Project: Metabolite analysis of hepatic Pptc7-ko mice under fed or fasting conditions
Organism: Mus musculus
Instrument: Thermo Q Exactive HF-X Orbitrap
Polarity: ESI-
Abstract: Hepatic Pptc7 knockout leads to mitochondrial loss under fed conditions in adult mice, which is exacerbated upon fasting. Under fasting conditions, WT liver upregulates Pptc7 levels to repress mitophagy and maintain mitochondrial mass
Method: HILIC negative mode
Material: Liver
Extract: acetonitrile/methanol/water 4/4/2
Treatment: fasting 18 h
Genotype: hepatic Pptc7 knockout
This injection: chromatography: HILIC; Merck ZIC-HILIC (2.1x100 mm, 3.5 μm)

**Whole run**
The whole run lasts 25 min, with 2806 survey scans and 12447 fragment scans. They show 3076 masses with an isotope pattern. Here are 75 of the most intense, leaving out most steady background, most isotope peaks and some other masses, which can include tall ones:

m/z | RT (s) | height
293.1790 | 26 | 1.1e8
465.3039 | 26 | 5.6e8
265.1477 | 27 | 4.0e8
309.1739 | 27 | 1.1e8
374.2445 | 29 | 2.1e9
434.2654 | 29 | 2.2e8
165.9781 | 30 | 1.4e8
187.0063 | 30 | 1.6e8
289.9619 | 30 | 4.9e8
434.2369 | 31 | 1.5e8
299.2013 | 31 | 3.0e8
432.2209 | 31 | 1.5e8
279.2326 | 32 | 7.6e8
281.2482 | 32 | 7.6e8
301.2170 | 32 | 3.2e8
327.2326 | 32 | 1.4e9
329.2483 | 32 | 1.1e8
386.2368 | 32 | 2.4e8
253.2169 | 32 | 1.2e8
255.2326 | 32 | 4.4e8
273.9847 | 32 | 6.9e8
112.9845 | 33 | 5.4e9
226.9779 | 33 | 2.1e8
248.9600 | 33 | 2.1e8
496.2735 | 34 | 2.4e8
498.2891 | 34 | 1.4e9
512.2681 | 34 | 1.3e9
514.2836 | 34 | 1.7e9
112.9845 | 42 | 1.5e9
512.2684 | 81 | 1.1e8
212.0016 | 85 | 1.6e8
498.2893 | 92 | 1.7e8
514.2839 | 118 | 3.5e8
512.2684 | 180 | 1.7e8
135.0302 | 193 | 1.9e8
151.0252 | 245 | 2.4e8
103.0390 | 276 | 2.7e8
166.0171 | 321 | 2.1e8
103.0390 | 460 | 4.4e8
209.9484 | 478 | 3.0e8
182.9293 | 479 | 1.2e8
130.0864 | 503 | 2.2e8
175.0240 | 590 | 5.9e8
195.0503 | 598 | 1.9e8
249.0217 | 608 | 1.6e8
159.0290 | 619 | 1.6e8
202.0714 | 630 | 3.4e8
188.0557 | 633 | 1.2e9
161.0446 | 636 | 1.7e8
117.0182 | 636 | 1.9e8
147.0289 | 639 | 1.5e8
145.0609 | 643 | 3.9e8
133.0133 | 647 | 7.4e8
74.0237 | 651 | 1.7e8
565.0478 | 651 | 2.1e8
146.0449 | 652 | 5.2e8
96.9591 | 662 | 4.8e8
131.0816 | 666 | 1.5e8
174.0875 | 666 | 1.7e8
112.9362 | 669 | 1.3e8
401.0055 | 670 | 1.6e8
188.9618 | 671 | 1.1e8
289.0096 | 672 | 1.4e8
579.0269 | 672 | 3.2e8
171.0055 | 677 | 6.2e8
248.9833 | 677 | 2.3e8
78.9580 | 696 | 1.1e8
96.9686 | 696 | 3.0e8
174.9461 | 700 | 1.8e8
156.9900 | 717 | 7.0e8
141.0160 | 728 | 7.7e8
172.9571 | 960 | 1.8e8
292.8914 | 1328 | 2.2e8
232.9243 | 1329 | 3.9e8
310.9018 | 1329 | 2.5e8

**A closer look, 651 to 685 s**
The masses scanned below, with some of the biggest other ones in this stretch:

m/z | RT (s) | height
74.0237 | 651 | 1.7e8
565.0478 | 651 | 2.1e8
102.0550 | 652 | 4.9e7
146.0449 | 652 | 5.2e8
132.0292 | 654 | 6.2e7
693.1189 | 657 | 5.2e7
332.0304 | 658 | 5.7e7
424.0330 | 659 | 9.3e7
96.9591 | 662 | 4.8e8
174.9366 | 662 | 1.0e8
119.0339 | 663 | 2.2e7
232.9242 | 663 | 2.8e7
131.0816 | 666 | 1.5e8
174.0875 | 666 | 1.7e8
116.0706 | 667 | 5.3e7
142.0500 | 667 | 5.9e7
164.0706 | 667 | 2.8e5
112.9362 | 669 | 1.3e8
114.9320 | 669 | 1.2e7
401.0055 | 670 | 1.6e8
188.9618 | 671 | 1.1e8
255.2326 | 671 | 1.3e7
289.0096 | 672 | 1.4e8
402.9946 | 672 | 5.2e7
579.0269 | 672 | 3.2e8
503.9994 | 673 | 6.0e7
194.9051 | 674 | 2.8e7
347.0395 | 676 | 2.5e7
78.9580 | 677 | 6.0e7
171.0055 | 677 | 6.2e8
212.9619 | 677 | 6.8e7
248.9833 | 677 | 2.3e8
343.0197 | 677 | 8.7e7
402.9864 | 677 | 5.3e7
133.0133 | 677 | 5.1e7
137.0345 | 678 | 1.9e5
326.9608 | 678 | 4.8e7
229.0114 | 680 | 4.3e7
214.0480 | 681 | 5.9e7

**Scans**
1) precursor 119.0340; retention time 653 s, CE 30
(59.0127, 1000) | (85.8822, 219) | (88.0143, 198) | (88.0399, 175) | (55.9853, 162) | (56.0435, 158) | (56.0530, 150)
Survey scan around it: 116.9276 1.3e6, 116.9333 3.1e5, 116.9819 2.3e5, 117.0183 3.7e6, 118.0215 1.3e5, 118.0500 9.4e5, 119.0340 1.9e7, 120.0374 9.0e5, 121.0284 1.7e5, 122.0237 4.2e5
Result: The ion at 59.0127 would be the monomer if this is a proton-bound dimer. Losses from the precursor: C2H4O2 to 59.0127. No confident formula. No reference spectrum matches.

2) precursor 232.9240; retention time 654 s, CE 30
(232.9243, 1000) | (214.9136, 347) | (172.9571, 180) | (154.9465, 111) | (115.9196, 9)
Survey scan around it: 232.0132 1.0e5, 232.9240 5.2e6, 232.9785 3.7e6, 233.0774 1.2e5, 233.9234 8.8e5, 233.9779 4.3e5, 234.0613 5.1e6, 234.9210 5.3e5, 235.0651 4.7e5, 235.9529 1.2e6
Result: Reads as inorganic or metal-containing ion.

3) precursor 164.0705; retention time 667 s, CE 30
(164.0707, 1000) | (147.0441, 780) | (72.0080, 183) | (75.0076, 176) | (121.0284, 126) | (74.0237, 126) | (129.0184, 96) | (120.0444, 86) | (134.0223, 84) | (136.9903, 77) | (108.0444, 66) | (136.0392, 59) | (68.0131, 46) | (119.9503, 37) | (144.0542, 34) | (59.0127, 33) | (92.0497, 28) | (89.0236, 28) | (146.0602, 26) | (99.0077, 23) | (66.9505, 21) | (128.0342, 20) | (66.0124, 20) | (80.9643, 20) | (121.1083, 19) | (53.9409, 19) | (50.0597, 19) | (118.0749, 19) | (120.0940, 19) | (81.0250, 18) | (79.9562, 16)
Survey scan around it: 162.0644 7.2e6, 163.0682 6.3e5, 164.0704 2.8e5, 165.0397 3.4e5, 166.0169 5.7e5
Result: C9H10NO2-; most likely C9H11NO2 as [M-H]-. No structure assigned.
Annotated peaks:
- 164.0707 C9H10NO2- (precursor)
- 147.0441 C9H7O2- loss of NH3
- 136.0392 C7H6NO2- loss of C2H4
- 121.0284 C7H5O2- loss of C2H5N
- 120.0444 C7H6NO- loss of C2H4O
- 108.0444 C6H6NO- loss of C3H4O
- 74.0237 C2H4NO2- loss of C7H6
- 72.0080 C2H2NO2- loss of C7H8
- 68.0131 C3H2NO- loss of C6H8O
- 59.0127 C2H3O2-
Chance of each structure for C9H11NO2 [M-H]-:
- Phenylalanine, NC(Cc1ccccc1)C(=O)O (0.22)
- none of these (0.78)

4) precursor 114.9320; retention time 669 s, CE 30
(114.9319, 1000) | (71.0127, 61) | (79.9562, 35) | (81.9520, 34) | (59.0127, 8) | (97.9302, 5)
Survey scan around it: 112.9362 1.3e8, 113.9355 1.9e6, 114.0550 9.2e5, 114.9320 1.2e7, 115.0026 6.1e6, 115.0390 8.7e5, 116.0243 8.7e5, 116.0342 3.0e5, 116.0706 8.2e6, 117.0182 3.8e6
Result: No confident formula. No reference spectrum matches.

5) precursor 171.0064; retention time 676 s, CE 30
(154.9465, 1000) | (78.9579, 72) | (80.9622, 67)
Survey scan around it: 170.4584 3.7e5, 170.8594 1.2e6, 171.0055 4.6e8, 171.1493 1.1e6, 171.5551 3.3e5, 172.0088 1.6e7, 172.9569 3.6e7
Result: Reads as inorganic or metal-containing ion.

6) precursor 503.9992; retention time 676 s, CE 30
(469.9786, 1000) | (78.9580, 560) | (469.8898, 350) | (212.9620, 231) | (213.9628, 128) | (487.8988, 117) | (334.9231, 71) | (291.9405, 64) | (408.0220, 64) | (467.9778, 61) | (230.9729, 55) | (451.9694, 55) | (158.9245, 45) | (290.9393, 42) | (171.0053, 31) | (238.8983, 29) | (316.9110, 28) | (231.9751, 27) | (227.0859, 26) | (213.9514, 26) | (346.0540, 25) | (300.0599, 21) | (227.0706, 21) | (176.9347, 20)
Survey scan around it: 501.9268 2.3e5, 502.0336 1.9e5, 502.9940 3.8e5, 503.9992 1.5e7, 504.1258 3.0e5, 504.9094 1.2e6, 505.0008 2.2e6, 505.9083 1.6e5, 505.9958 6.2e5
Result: Likely iron adduct ion: FeC18H14N3O11-.

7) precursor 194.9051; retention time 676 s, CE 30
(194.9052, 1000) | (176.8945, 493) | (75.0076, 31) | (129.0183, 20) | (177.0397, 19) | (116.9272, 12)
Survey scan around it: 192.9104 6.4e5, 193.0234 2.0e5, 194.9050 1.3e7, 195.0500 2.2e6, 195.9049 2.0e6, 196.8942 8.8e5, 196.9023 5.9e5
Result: Reads as inorganic or metal-containing ion.

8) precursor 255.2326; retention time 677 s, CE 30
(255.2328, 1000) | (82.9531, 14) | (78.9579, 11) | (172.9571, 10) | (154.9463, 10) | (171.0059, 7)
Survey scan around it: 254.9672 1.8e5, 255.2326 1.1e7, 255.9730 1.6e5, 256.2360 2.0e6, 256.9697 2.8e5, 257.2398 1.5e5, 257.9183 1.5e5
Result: Ion formula probably C16H31O2-.

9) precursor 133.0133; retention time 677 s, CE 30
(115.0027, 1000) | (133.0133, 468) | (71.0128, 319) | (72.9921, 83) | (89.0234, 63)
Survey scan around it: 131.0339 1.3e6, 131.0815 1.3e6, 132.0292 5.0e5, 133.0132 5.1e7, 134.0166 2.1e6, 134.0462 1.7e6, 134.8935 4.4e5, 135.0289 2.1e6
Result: [M-H]- of C4H6O5; best candidate, uncertain: Malic acid, O=C(O)CC(O)C(=O)O. Likely class: Hydroxy acids and derivatives.
Annotated peaks:
- 133.0133 C4H5O5- (precursor)
- 115.0027 C4H3O4- loss of H2O
- 89.0234 C3H5O3- loss of CO2
- 72.9921 C2HO3- loss of C2H4O2
- 71.0128 C3H3O2- loss of CH2O3
Chance of each structure for C4H6O5 [M-H]-:
- Malic acid, O=C(O)CC(O)C(=O)O (0.55)
- 2,3-dihydroxy-4-oxobutanoic acid, O=CC(O)C(O)C(=O)O (0.03)
- none of these (0.42)

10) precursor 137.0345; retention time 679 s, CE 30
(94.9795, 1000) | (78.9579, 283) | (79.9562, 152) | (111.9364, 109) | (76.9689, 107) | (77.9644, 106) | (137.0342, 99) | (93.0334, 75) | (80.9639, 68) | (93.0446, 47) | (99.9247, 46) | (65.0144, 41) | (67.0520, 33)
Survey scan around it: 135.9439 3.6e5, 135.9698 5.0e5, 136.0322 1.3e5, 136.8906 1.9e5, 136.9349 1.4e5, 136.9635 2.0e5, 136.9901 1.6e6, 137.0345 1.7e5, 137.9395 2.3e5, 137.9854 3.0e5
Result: Reads as inorganic or metal-containing ion. The spectrum may be mixed.

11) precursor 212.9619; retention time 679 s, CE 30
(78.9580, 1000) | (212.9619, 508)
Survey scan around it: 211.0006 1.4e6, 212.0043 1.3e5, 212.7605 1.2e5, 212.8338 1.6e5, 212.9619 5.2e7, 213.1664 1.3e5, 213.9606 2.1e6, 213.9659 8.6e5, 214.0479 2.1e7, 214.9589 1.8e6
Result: Reads as inorganic or metal-containing ion. A better scan would help confirm this.

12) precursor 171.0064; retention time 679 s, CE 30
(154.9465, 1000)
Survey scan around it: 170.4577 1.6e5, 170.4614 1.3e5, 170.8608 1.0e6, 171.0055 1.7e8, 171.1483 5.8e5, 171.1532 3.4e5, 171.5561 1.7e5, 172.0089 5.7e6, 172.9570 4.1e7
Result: Reads as inorganic or metal-containing ion.

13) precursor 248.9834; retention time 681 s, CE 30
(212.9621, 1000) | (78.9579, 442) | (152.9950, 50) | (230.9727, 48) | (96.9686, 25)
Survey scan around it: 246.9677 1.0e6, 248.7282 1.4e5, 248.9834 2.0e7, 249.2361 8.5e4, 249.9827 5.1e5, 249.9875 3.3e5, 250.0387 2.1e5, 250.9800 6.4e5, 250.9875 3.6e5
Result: Reads as inorganic or metal-containing ion.

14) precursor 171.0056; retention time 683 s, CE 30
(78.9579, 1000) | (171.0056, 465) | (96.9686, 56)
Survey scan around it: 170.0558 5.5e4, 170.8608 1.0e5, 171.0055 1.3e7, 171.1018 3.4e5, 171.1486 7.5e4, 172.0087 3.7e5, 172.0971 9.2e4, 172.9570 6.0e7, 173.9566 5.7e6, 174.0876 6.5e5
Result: [M-H]- of C3H9O6P, probably Glycerol 3-phosphate, O=P(O)(O)OCC(O)CO. Likely class: Glycerophospholipids.
Annotated peaks:
- 171.0056 C3H8O6P- (precursor)
- 96.9686 H2O4P- dihydrogen phosphate
- 78.9579 O3P- metaphosphate
Chance of each structure for C3H9O6P [M-H]-:
- Glycerol 3-phosphate, O=P(O)(O)OCC(O)CO (0.74)
- Glycerol 2-phosphate, O=P(O)(O)OC(CO)CO (0.06)
- none of these (0.20)

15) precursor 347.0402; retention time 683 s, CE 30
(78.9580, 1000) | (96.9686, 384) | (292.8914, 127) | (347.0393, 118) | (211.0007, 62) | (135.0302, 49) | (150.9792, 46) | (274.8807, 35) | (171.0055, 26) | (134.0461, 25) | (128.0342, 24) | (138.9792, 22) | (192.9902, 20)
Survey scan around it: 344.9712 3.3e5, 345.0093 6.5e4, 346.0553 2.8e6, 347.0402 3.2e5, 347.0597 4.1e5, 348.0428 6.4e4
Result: Reads as inorganic or metal-containing ion. The spectrum may be mixed.

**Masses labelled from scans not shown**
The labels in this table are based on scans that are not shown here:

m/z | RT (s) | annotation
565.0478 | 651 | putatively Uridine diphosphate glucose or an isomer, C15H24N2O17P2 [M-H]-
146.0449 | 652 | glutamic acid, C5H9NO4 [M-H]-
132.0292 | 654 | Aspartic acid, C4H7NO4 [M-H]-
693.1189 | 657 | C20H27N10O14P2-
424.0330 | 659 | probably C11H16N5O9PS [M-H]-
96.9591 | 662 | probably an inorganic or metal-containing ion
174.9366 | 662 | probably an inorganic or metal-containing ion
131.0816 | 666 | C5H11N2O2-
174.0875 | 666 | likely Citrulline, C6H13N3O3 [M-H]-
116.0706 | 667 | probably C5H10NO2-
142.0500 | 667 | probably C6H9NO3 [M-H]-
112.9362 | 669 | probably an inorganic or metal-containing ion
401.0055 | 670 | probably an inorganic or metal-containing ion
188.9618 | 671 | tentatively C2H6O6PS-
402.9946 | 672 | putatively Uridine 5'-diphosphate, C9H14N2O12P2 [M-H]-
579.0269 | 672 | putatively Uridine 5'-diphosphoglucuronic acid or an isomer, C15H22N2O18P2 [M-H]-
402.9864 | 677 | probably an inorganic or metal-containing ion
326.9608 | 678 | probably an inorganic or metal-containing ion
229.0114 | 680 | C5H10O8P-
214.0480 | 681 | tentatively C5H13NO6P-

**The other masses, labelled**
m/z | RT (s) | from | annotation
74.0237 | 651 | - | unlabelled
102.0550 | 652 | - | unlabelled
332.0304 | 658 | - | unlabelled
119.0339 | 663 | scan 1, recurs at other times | unlabelled (perhaps background, or a peak's tail)
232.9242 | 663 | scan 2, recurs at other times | probably an inorganic or metal-containing ion (perhaps background, or a peak's tail)
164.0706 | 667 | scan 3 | probably C9H11NO2 [M-H]-
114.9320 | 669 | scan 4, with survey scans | probably an isotope peak of 112.9362
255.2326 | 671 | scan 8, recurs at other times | tentatively C16H31O2- (perhaps background, or a peak's tail)
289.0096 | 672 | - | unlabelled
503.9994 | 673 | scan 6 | probably an iron adduct ion
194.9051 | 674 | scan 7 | probably an inorganic or metal-containing ion
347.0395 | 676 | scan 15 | probably an inorganic or metal-containing ion
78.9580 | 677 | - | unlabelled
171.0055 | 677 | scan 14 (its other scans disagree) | likely Glycerol 3-phosphate, C3H9O6P [M-H]-
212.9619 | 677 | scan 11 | probably an inorganic or metal-containing ion
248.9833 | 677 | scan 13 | probably an inorganic or metal-containing ion
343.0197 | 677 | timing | probably [2M-H]- of the molecule that gives 171.0055 (likely Glycerol 3-phosphate)
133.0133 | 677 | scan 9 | tentatively Malic acid, C4H6O5 [M-H]-
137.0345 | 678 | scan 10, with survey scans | probably an isotope peak of 135.0288

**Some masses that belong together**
- At 677 s, 2 masses probably come from one molecule, likely Glycerol 3-phosphate (C3H9O6P): 171.0055 [M-H]- and 343.0197 [2M-H]-.